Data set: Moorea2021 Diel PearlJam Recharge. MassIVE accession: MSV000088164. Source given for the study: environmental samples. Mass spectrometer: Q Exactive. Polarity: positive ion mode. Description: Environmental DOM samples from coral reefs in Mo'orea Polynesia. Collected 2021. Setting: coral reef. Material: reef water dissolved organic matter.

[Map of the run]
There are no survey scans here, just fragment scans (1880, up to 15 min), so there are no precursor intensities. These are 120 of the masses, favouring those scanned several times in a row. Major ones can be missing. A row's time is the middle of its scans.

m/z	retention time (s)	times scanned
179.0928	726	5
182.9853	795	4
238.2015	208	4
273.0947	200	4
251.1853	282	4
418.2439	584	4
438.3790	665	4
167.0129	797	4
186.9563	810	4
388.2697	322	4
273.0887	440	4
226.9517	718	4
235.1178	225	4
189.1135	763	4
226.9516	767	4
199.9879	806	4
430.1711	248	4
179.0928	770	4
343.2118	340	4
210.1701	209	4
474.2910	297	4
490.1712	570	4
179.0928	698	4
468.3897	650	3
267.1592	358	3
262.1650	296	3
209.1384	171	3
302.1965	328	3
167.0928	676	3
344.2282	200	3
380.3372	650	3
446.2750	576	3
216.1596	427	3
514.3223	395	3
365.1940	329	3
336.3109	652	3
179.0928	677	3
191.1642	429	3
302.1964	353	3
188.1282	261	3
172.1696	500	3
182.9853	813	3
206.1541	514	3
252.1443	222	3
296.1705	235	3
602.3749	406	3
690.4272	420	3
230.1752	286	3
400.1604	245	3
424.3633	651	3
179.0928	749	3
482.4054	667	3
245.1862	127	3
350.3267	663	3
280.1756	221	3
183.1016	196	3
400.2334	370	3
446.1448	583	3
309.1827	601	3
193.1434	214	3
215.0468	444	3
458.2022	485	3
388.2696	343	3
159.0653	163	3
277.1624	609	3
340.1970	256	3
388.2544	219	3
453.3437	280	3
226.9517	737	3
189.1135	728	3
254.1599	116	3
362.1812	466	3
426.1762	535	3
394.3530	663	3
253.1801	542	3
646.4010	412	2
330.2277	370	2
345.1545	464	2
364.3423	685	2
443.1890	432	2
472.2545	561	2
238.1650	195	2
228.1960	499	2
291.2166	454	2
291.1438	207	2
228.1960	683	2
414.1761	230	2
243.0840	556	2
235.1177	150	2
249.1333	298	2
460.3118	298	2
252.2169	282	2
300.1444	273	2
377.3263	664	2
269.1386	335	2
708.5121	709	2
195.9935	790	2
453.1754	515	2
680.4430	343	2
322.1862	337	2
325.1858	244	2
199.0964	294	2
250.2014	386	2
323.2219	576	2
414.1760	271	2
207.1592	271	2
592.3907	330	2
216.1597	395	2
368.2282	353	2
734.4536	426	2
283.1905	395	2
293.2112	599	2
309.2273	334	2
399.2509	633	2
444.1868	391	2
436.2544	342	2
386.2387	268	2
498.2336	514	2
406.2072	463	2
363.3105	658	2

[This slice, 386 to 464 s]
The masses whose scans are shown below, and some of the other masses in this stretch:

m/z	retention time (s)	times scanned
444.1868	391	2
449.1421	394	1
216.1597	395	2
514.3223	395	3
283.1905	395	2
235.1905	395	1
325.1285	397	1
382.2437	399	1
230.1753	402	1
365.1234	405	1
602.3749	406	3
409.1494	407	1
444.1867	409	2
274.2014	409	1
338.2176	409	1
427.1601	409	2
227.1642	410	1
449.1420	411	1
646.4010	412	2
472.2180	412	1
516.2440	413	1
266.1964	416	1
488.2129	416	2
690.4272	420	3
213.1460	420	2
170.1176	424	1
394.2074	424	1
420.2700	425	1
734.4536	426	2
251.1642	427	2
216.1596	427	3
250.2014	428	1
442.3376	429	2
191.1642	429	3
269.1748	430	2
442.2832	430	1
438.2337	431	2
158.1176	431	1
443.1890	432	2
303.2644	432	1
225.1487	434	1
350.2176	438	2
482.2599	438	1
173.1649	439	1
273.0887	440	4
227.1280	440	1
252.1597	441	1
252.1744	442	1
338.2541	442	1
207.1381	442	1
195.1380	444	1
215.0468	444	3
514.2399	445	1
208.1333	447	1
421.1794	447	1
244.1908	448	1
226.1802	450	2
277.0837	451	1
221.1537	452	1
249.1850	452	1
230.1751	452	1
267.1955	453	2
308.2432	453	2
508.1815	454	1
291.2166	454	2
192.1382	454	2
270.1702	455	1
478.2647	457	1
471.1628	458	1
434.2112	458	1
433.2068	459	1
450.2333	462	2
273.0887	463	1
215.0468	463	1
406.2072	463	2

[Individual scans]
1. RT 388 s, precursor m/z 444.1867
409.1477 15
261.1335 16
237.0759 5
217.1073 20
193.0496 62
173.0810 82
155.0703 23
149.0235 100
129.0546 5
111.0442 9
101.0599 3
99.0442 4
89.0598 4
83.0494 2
C20H30NO10+; most likely C20H26O10 as [M+NH4]+. No structure assigned. Confidence 0.99. Likely class: Carboxylic acids and derivatives.
Peaks:
- 261.1335 C12H21O6+
- 237.0759 C12H13O5+
- 217.1073 C10H17O5+
- 193.0496 C10H9O4+
- 173.0810 C8H13O4+
- 155.0703 C8H11O3+
- 149.0235 C8H5O3+
- 129.0546 C6H9O3+
- 111.0442 C6H7O2+
- 89.0598 C4H9O2+
Possible structures for C20H26O10 [M+NH4]+ (probability):
- O=C(O)CCCCC(=O)OCCOCCOCCOC(=O)c1ccccc1C(=O)O (in silico) (14%)
- not listed (86%)

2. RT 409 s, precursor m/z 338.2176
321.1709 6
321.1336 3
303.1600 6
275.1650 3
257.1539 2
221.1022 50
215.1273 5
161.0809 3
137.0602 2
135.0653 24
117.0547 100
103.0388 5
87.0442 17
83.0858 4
C15H32NO7+; most likely C15H28O7 as [M+NH4]+. No structure assigned. Confidence 0.99. Likely class: Carboxylic acids and derivatives.
Peaks:
- 221.1022 C9H17O6+
- 135.0653 C5H11O4+
- 117.0547 C5H9O3+
- 103.0388 C4H7O3+
- 87.0442 C4H7O2+
- 83.0858 C6H11+

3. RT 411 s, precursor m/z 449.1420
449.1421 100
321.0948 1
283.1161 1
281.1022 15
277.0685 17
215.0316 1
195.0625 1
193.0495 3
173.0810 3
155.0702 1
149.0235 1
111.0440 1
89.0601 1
C20H26NaO10+; most likely C20H26O10 as [M+Na]+. No structure assigned. Confidence 0.99. Likely class: Carboxylic acids and derivatives.
Peaks:
- 449.1421 C20H26NaO10+ (precursor)
- 321.0948 C14H18NaO7+
- 283.1161 C12H20NaO6+
- 281.1022 C14H17O6+
- 277.0685 C12H14NaO6+
- 215.0316 C10H8NaO4+
- 195.0625 C8H12NaO4+
- 193.0495 C10H9O4+
- 173.0810 C8H13O4+
- 155.0702 C8H11O3+
- 149.0235 C8H5O3+

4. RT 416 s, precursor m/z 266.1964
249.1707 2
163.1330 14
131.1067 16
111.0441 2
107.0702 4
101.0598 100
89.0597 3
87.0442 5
C12H28NO5+; most likely C12H24O5 as [M+NH4]+. No structure assigned. Confidence 0.98.
Peaks:
- 163.1330 C8H19O3+
- 131.1067 C7H15O2+
- 101.0598 C5H9O2+
- 87.0442 C4H7O2+

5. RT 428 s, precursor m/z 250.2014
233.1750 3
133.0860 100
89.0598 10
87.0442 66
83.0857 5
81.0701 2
Ion formula C12H28NO4+; adduct and structure open. Confidence 0.92.
Peaks:
- 133.0860 C6H13O3+
- 89.0598 C4H9O2+
- 87.0442 C4H7O2+
- 83.0857 C6H11+
Possible structures for C12H24O4 [M+NH4]+ (probability):
- 2,2,3,3-tetramethyl-1,4,7,10-tetraoxacyclododecane, CC1(C)OCCOCCOCCOC1(C)C (13%)
- 2-[2-(2-hex-1-enoxyethoxy)ethoxy]ethanol, CCCCC=COCCOCCOCCO (3%)
- not listed (84%)

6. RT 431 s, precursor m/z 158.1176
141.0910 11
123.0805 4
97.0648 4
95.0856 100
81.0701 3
Ion formula C8H16NO2+; adduct and structure open. Confidence 1.00.
Peaks:
- 141.0910 C8H13O2+ (loss of NH3)
- 95.0856 C7H11+ (loss of CH5NO2)

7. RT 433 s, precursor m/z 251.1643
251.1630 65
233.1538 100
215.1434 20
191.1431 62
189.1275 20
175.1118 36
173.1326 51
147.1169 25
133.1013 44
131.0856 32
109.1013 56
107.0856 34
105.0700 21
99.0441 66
Ion formula C15H23O3+; adduct and structure open. Confidence 1.00.
Peaks:
- 251.1630 C15H23O3+ (precursor)
- 233.1538 C15H21O2+ (loss of H2O)
- 215.1434 C15H19O+ (loss of 2 H2O)
- 191.1431 C13H19O+ (loss of C2H4O2)
- 189.1275 C13H17O+ (loss of C2H6O2)
- 175.1118 C12H15O+ (loss of C3H8O2)
- 173.1326 C13H17+ (loss of C2H6O3)
- 147.1169 C11H15+
- 133.1013 C10H13+
- 131.0856 C10H11+
- 109.1013 C8H13+
- 107.0856 C8H11+
- 105.0700 C8H9+
- 99.0441 C5H7O2+

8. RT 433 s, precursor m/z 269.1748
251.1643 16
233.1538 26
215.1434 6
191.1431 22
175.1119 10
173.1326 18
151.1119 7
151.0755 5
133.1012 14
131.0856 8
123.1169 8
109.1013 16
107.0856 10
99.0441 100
Ion formula C15H25O4+; adduct and structure open. Confidence 1.00.
Peaks:
- 251.1643 C15H23O3+ (loss of H2O)
- 233.1538 C15H21O2+ (loss of 2 H2O)
- 215.1434 C15H19O+ (loss of 3 H2O)
- 191.1431 C13H19O+ (loss of C2H6O3)
- 175.1119 C12H15O+
- 173.1326 C13H17+
- 151.1119 C10H15O+
- 151.0755 C9H11O2+
- 133.1012 C10H13+
- 131.0856 C10H11+
- 123.1169 C9H15+
- 109.1013 C8H13+
- 107.0856 C8H11+
- 99.0441 C5H7O2+

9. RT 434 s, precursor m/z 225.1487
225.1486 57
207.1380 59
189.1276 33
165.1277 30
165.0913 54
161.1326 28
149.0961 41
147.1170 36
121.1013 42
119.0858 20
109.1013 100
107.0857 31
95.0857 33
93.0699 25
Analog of 7-methylidene-10-oxo-4-propan-2-ylundec-5-enoic acid (C=C(C=CC(CCC(=O)O)C(C)C)CCC(C)=O); mass difference -28.0313, -C2H4. Ion C13H21O3+, neutral C13H20O3. The link is tentative.
Peaks:
- 225.1486 C13H21O3+ (precursor)
- 207.1380 C13H19O2+ (loss of H2O)
- 189.1276 C13H17O+ (loss of 2 H2O)
- 165.1277 C11H17O+ (loss of C2H4O2)
- 165.0913 C10H13O2+ (loss of C3H8O)
- 161.1326 C12H17+ (loss of CH2O2 + H2O)
- 149.0961 C10H13O+ (loss of C3H8O2)
- 147.1170 C11H15+ (loss of C2H6O3)
- 121.1013 C9H13+
- 119.0858 C9H11+
- 109.1013 C8H13+
- 107.0857 C8H11+
- 95.0857 C7H11+
- 93.0699 C7H9+

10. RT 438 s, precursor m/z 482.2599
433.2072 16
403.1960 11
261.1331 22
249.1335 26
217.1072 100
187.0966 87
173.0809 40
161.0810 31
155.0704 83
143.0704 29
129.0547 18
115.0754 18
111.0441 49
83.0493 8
C21H40NO11+; most likely C21H36O11 as [M+NH4]+. No structure assigned. Confidence 0.95.
Peaks:
- 433.2072 C20H33O10+
- 403.1960 C19H31O9+
- 261.1331 C12H21O6+
- 249.1335 C11H21O6+
- 217.1072 C10H17O5+
- 187.0966 C9H15O4+
- 173.0809 C8H13O4+
- 161.0810 C7H13O4+
- 155.0704 C8H11O3+
- 143.0704 C7H11O3+
- 129.0547 C6H9O3+
- 115.0754 C6H11O2+
- 111.0441 C6H7O2+
- 83.0493 C5H7O+

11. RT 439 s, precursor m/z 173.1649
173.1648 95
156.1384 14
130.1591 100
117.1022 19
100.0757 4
C9H21N2O+; most likely C9H20N2O as [M+H]+. No structure assigned. Confidence 0.99. Likely class: Organic carbonic acids and derivatives.
Peaks:
- 173.1648 C9H21N2O+ (precursor)
- 156.1384 C9H18NO+ (loss of NH3)
- 130.1591 C8H20N+ (loss of HNCO)
- 117.1022 C5H13N2O+ (loss of C4H8)
Possible structures for C9H20N2O [M+H]+ (probability):
- 1,1-dibutylurea, CCCCN(CCCC)C(N)=O (46%)
- not listed (54%)

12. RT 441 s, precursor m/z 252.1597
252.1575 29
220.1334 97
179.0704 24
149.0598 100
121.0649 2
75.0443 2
C14H22NO3+; most likely C14H21NO3 as [M+H]+. No structure assigned. Confidence 1.00. Likely class: Benzene and substituted derivatives.
Peaks:
- 252.1575 C14H22NO3+ (precursor)
- 220.1334 C13H18NO2+ (loss of CH4O)
- 179.0704 C10H11O3+ (loss of C4H11N)
- 149.0598 C9H9O2+
Possible structures for C14H21NO3 [M+H]+ (probability):
- CCN(CC)C(=O)c1cccc(C(OC)OC)c1 (in silico) (14%)
- N,N-diethyl-4-methoxy-3-(methoxymethyl)benzamide, CCN(CC)C(=O)c1ccc(OC)c(COC)c1 (4%)
- not listed (82%)

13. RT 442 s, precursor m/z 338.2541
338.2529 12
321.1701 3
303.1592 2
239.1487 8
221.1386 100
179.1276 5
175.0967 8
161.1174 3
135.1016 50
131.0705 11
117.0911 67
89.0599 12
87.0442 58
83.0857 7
Best ion formula, uncertain: C16H36NO6+. Confidence 0.71.
Peaks:
- 338.2529 C16H36NO6+ (precursor)
- 239.1487 C10H23O6+ (loss of C6H13N)
- 221.1386 C10H21O5+
- 179.1276 C8H19O4+
- 175.0967 C8H15O4+
- 135.1016 C6H15O3+
- 131.0705 C6H11O3+
- 117.0911 C6H13O2+
- 89.0599 C4H9O2+
- 87.0442 C4H7O2+
- 83.0857 C6H11+

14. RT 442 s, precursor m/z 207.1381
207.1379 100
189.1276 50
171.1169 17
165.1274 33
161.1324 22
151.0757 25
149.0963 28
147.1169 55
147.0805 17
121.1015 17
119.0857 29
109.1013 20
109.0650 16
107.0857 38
Ion formula C13H19O2+; adduct and structure open. Confidence 1.00.
Peaks:
- 207.1379 C13H19O2+ (precursor)
- 189.1276 C13H17O+ (loss of H2O)
- 171.1169 C13H15+ (loss of 2 H2O)
- 165.1274 C11H17O+ (loss of C2H2O)
- 161.1324 C12H17+ (loss of CH2O2)
- 151.0757 C9H11O2+ (loss of C4H8)
- 149.0963 C10H13O+ (loss of C3H6O)
- 147.1169 C11H15+ (loss of C2H4O2)
- 147.0805 C10H11O+ (loss of C3H8O)
- 121.1015 C9H13+ (loss of C4H6O2)
- 119.0857 C9H11+ (loss of C4H8O2)
- 109.1013 C8H13+ (loss of C5H6O2)
- 109.0650 C7H9O+ (loss of C6H10O)
- 107.0857 C8H11+

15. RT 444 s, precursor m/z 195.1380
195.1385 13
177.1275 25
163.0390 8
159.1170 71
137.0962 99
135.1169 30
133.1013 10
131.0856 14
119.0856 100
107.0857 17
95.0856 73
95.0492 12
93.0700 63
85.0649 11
Ion formula C12H19O2+; adduct and structure open. Confidence 1.00.
Peaks:
- 195.1385 C12H19O2+ (precursor)
- 177.1275 C12H17O+ (loss of H2O)
- 159.1170 C12H15+ (loss of 2 H2O)
- 137.0962 C9H13O+ (loss of C3H6O)
- 135.1169 C10H15+ (loss of C2H4O2)
- 133.1013 C10H13+ (loss of C2H6O2)
- 131.0856 C10H11+
- 119.0856 C9H11+ (loss of C3H8O2)
- 107.0857 C8H11+ (loss of C4H8O2)
- 95.0856 C7H11+
- 95.0492 C6H7O+
- 93.0700 C7H9+
- 85.0649 C5H9O+

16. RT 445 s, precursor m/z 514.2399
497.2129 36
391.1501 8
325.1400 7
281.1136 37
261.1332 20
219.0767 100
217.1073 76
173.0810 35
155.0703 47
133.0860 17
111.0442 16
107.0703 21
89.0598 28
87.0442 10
Best ion formula, uncertain: C23H36N3O10+. Confidence 0.53.
Peaks:
- 497.2129 C23H33N2O10+ (loss of NH3)
- 325.1400 C15H21N2O6+
- 281.1136 C13H17N2O5+
- 261.1332 C12H21O6+
- 219.0767 C11H11N2O3+
- 217.1073 C10H17O5+
- 173.0810 C8H13O4+
- 155.0703 C8H11O3+
- 133.0860 C6H13O3+
- 111.0442 C6H7O2+
- 107.0703 C4H11O3+
- 89.0598 C4H9O2+
- 87.0442 C4H7O2+

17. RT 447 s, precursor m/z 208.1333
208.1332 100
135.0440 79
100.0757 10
Ion formula C12H18NO2+; adduct and structure open. Confidence 1.00. Likely class: Benzene and substituted derivatives.
Peaks:
- 208.1332 C12H18NO2+ (precursor)
- 135.0440 C8H7O2+ (loss of C4H11N)
- 100.0757 C5H10NO+

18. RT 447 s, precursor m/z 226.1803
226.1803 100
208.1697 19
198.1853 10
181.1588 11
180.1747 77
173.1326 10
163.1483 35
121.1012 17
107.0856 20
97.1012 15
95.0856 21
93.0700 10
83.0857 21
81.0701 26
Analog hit: Brassylic acid | O=C(O)CCCCCCCCCCCC(=O)O | [M+H-H2O]+ | delta -0.9840 | +HN -O. That gives C13H24NO2+. Reads as O replaced by NH (such as acid to amide). The formula is firmer than the structure.
Peaks:
- 226.1803 C13H24NO2+ (precursor)
- 208.1697 C13H22NO+ (loss of H2O)
- 181.1588 C12H21O+ (loss of CH3NO)
- 180.1747 C12H22N+ (loss of CH2O2)
- 173.1326 C13H17+ (loss of 2 H2O + NH3)
- 163.1483 C12H19+ (loss of CH5NO2)
- 121.1012 C9H13+
- 107.0856 C8H11+
- 97.1012 C7H13+
- 95.0856 C7H11+
- 93.0700 C7H9+
- 83.0857 C6H11+
- 81.0701 C6H9+

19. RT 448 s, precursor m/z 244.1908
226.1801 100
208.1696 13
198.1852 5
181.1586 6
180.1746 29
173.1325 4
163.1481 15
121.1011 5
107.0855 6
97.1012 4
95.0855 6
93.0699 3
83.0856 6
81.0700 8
C13H26NO3+; most likely C13H25NO3 as [M+H]+. No structure assigned. Confidence 0.99. Likely class: Fatty Acyls.
Peaks:
- 226.1801 C13H24NO2+ (loss of H2O)
- 208.1696 C13H22NO+ (loss of 2 H2O)
- 198.1852 C12H24NO+ (loss of CH2O2)
- 181.1586 C12H21O+ (loss of CH5NO2)
- 180.1746 C12H22N+ (loss of CH2O2 + H2O)
- 173.1325 C13H17+
- 163.1481 C12H19+
- 121.1011 C9H13+
- 107.0855 C8H11+
- 97.1012 C7H13+
- 95.0855 C7H11+
- 83.0856 C6H11+
- 81.0700 C6H9+
Possible structures for C13H25NO3 [M+H]+ (probability):
- 13-amino-13-oxotridecanoic acid, NC(=O)CCCCCCCCCCCC(=O)O (in silico) (21%)
- not listed (79%)

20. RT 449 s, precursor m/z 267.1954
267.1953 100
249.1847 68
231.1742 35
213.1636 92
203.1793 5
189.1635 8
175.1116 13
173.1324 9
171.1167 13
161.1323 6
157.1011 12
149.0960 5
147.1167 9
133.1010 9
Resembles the [M+H-H2O]+ spectrum of aphidicolin (CC1(CO)C(O)CCC2(C)C1CCC1CC3CC12CCC3(O)CO, m/z 321.2424); the precursor differs by -C4H6. That gives C16H27O3+. The scaffold is a hypothesis.
Peaks:
- 267.1953 C16H27O3+ (precursor)
- 249.1847 C16H25O2+ (loss of H2O)
- 231.1742 C16H23O+ (loss of 2 H2O)
- 213.1636 C16H21+ (loss of 3 H2O)
- 203.1793 C15H23+ (loss of CH2O2 + H2O)
- 173.1324 C13H17+
- 171.1167 C13H15+
- 161.1323 C12H17+
- 149.0960 C10H13O+
- 147.1167 C11H15+
- 133.1010 C10H13+

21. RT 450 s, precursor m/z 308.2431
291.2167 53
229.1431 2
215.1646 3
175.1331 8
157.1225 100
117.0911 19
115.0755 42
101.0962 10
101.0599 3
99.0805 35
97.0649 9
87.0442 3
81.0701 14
C15H34NO5+; most likely C15H30O5 as [M+NH4]+. No structure assigned. Confidence 0.92.
Peaks:
- 291.2167 C15H31O5+ (loss of NH3)
- 175.1331 C9H19O3+
- 157.1225 C9H17O2+
- 117.0911 C6H13O2+
- 115.0755 C6H11O2+
- 101.0962 C6H13O+
- 99.0805 C6H11O+
- 97.0649 C6H9O+
- 81.0701 C6H9+

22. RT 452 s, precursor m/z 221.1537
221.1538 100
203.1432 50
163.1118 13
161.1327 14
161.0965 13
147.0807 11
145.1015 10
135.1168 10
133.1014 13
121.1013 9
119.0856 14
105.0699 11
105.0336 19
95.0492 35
Ion formula C14H21O2+; adduct and structure open. Confidence 1.00.
Peaks:
- 221.1538 C14H21O2+ (precursor)
- 203.1432 C14H19O+ (loss of H2O)
- 163.1118 C11H15O+ (loss of C3H6O)
- 161.1327 C12H17+ (loss of C2H4O2)
- 161.0965 C11H13O+ (loss of C3H8O)
- 147.0807 C10H11O+ (loss of C4H10O)
- 145.1015 C11H13+ (loss of C3H8O2)
- 135.1168 C10H15+ (loss of C4H6O2)
- 133.1014 C10H13+ (loss of C4H8O2)
- 121.1013 C9H13+
- 119.0856 C9H11+
- 105.0699 C8H9+
- 105.0336 C7H5O+
- 95.0492 C6H7O+

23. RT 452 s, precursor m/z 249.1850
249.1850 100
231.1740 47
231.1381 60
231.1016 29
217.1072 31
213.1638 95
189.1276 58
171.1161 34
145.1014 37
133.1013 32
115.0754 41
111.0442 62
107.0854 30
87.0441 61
Ion formula C16H25O2+; adduct and structure open. Confidence 0.99.
Peaks:
- 249.1850 C16H25O2+ (precursor)
- 231.1740 C16H23O+ (loss of H2O)
- 213.1638 C16H21+ (loss of 2 H2O)
- 189.1276 C13H17O+ (loss of C3H8O)
- 171.1161 C13H15+
- 145.1014 C11H13+
- 133.1013 C10H13+
- 115.0754 C6H11O2+
- 111.0442 C6H7O2+
- 107.0854 C8H11+
- 87.0441 C4H7O2+

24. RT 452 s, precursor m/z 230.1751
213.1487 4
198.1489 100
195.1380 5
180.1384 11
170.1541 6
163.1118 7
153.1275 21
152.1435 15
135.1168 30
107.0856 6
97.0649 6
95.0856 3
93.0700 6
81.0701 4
C12H24NO3+; most likely C12H23NO3 as [M+H]+. No structure assigned. Confidence 1.00. Likely class: Fatty Acyls.
Peaks:
- 198.1489 C11H20NO2+ (loss of CH4O)
- 195.1380 C12H19O2+ (loss of H2O + NH3)
- 180.1384 C11H18NO+
- 170.1541 C10H20NO+ (loss of C2H4O2)
- 163.1118 C11H15O+
- 153.1275 C10H17O+ (loss of C2H7NO2)
- 152.1435 C10H18N+ (loss of C2H6O3)
- 135.1168 C10H15+
- 107.0856 C8H11+
- 97.0649 C6H9O+
- 93.0700 C7H9+

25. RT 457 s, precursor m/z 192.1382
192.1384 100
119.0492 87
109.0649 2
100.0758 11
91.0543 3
DEET, CCN(CC)C(=O)c1cccc(C)c1; C12H17NO, [M+H]+. No standard was run. Confidence 0.94. Likely class: Benzene and substituted derivatives.
Peaks:
- 192.1384 C12H18NO+ (precursor)
- 119.0492 C8H7O+ (*C(=O)c1cccc(C)c1)
- 100.0758 C5H10NO+ (*C(=O)N(CC)CC)
Possible structures for C12H17NO [M+H]+ (probability):
- DEET, CCN(CC)C(=O)c1cccc(C)c1 (94%)
- not listed (6%)

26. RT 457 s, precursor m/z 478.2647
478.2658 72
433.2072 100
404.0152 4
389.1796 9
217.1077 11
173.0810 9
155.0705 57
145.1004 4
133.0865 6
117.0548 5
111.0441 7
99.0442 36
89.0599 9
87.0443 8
Formula only (level 4): ion C22H40NO10+; adduct uncertain.
Peaks:
- 478.2658 C22H40NO10+ (precursor)
- 433.2072 C20H33O10+ (loss of C2H7N)
- 389.1796 C18H29O9+ (loss of C4H11NO)
- 217.1077 C10H17O5+
- 173.0810 C8H13O4+
- 155.0705 C8H11O3+
- 133.0865 C6H13O3+
- 117.0548 C5H9O3+
- 111.0441 C6H7O2+
- 99.0442 C5H7O2+
- 89.0599 C4H9O2+
- 87.0443 C4H7O2+

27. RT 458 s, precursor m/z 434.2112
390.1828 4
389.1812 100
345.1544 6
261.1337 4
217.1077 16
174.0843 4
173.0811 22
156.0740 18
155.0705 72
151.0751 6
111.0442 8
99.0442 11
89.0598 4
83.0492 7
Tentatively 1,4,7,14,17,20-hexaoxacyclohexacosane-8,13,21,26-tetrone, O=C1CCCCC(=O)OCCOCCOC(=O)CCCCC(=O)OCCOCCO1 (C20H32O10, [M+H]+). Confidence 0.54. Likely class: Carboxylic acids and derivatives. What was isolated is the M+1 isotope of that ion.

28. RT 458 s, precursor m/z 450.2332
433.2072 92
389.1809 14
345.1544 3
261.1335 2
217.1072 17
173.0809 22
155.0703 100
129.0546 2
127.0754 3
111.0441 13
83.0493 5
[M+NH4]+ of C20H32O10, probably 1,4,7,14,17,20-hexaoxacyclohexacosane-8,13,21,26-tetrone, O=C1CCCCC(=O)OCCOCCOC(=O)CCCCC(=O)OCCOCCO1. Confidence 0.73. Likely class: Carboxylic acids and derivatives.
Peaks:
- 433.2072 C20H33O10+ (loss of NH3)
- 389.1809 C18H29O9+ (loss of C2H7NO)
- 217.1072 C10H17O5+
- 173.0809 C8H13O4+
- 155.0703 C8H11O3+
- 111.0441 C6H7O2+
- 83.0493 C5H7O+
Possible structures for C20H32O10 [M+NH4]+ (probability):
- 1,4,7,14,17,20-hexaoxacyclohexacosane-8,13,21,26-tetrone, O=C1CCCCC(=O)OCCOCCOC(=O)CCCCC(=O)OCCOCCO1 (73%)
- not listed (27%)

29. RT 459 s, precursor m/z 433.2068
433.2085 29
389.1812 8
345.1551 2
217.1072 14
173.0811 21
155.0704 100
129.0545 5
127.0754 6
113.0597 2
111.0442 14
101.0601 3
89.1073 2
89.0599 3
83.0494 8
Appears at about the same time as scan 28, and together they fit one molecule, C20H32O10, as [M+NH4]+ there and [M+H]+ here. So this ion is probably C20H33O10+.
Peaks:
- 433.2085 C20H33O10+ (precursor)
- 389.1812 C18H29O9+ (loss of C2H4O)
- 217.1072 C10H17O5+
- 173.0811 C8H13O4+
- 155.0704 C8H11O3+
- 129.0545 C6H9O3+
- 127.0754 C7H11O2+
- 111.0442 C6H7O2+
- 83.0494 C5H7O+

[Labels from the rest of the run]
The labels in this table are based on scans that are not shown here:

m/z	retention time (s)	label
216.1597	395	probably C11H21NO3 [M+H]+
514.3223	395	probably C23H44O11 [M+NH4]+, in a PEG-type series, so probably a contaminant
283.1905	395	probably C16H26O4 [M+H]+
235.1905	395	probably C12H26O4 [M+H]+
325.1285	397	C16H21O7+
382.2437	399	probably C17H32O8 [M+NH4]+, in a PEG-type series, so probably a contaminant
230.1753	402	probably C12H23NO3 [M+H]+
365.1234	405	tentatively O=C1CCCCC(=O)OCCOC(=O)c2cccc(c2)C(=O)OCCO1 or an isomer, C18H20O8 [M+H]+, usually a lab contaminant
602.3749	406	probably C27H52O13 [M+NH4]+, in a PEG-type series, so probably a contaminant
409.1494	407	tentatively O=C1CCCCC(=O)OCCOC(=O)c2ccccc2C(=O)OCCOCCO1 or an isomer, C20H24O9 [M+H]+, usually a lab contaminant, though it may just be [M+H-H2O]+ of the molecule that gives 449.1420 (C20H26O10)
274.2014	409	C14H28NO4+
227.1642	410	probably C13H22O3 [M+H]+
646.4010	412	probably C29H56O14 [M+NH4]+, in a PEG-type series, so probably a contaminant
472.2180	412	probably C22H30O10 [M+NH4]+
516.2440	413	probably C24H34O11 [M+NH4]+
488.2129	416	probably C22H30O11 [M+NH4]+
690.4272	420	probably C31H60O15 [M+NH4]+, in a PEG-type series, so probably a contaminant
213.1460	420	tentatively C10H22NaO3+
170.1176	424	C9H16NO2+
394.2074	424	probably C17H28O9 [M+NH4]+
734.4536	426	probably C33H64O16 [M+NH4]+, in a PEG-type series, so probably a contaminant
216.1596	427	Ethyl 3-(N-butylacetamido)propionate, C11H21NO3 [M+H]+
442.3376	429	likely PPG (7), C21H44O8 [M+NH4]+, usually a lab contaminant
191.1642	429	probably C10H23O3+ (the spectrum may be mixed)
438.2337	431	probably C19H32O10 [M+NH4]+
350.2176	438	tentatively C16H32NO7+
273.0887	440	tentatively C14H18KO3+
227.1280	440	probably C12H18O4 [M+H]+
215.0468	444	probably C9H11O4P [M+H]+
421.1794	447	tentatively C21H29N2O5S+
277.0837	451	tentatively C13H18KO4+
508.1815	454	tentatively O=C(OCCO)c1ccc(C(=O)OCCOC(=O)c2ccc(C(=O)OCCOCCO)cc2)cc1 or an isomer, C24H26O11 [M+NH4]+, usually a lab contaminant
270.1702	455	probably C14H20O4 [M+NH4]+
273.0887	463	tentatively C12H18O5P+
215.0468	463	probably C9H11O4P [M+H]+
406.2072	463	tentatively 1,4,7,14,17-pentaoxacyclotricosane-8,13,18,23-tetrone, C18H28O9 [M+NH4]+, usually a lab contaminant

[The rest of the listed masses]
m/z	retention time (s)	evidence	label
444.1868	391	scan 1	probably C20H26O10 [M+NH4]+
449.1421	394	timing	probably [M+Na]+ of the molecule that gives 444.1868 (C20H26O10)
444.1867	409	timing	probably [M+NH4]+ of the molecule that gives 449.1420 (C20H26O10)
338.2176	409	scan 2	probably C15H28O7 [M+NH4]+, in a PEG-type series, so probably a contaminant
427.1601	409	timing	probably [M+H]+ of the molecule that gives 449.1420 (C20H26O10)
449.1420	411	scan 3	probably C20H26O10 [M+Na]+
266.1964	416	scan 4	probably C12H24O5 [M+NH4]+
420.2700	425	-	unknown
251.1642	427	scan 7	C15H23O3+
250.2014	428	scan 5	C12H28NO4+
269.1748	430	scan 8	C15H25O4+
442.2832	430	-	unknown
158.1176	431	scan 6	C8H16NO2+
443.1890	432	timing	probably [M+Na]+ of the molecule that gives 438.2337 (C19H32O10)
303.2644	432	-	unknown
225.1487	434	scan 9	C13H21O3+
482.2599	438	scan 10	probably C21H36O11 [M+NH4]+
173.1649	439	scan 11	probably C9H20N2O [M+H]+
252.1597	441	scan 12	probably C14H21NO3 [M+H]+
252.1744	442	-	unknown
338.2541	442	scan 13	tentatively C16H36NO6+
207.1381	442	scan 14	C13H19O2+
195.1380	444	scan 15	C12H19O2+
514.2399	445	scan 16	tentatively C23H36N3O10+
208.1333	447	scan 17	C12H18NO2+
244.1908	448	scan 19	probably C13H25NO3 [M+H]+
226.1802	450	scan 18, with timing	probably [M+H-H2O]+ of the molecule that gives 244.1908 (C13H25NO3)
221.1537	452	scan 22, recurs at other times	C14H21O2+ (perhaps background, or a peak's tail)
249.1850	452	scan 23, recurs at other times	C16H25O2+ (perhaps background, or a peak's tail)
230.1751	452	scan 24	probably C12H23NO3 [M+H]+
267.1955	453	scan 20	C16H27O3+
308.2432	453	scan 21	probably C15H30O5 [M+NH4]+
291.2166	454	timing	probably [M+H]+ of the molecule that gives 308.2432 (C15H30O5)
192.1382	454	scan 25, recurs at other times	DEET, C12H17NO [M+H]+ (perhaps background, or a peak's tail)
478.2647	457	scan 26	C22H40NO10+
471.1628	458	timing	probably [M+K]+ of the molecule that gives 450.2333 (C20H32O10), usually a lab contaminant
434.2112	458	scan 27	perhaps an isotope peak of C20H33O10+
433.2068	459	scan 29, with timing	probably [M+H]+ of the molecule that gives 450.2333 (C20H32O10), usually a lab contaminant
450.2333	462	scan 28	likely 1,4,7,14,17,20-hexaoxacyclohexacosane-8,13,21,26-tetrone, C20H32O10 [M+NH4]+, usually a lab contaminant

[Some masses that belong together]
- At 391 s, 2 masses probably come from one molecule, C20H26O10: 444.1868 [M+NH4]+ and 449.1421 [M+Na]+.
- At 411 s, 3 masses probably come from one molecule, C20H26O10: 449.1420 [M+Na]+, 427.1601 [M+H]+ and 444.1867 [M+NH4]+.
- At 431 s, 2 masses probably come from one molecule, C19H32O10: 438.2337 [M+NH4]+ and 443.1890 [M+Na]+.
- At 448 s, 2 masses probably come from one molecule, C13H25NO3: 244.1908 [M+H]+ and 226.1802 [M+H-H2O]+.
- At 453 s, 2 masses probably come from one molecule, C15H30O5: 308.2432 [M+NH4]+ and 291.2166 [M+H]+.
- At 462 s, 3 masses probably come from one molecule, likely 1,4,7,14,17,20-hexaoxacyclohexacosane-8,13,21,26-tetrone (C20H32O10), usually a lab contaminant: 450.2333 [M+NH4]+, 433.2068 [M+H]+ and 471.1628 [M+K]+.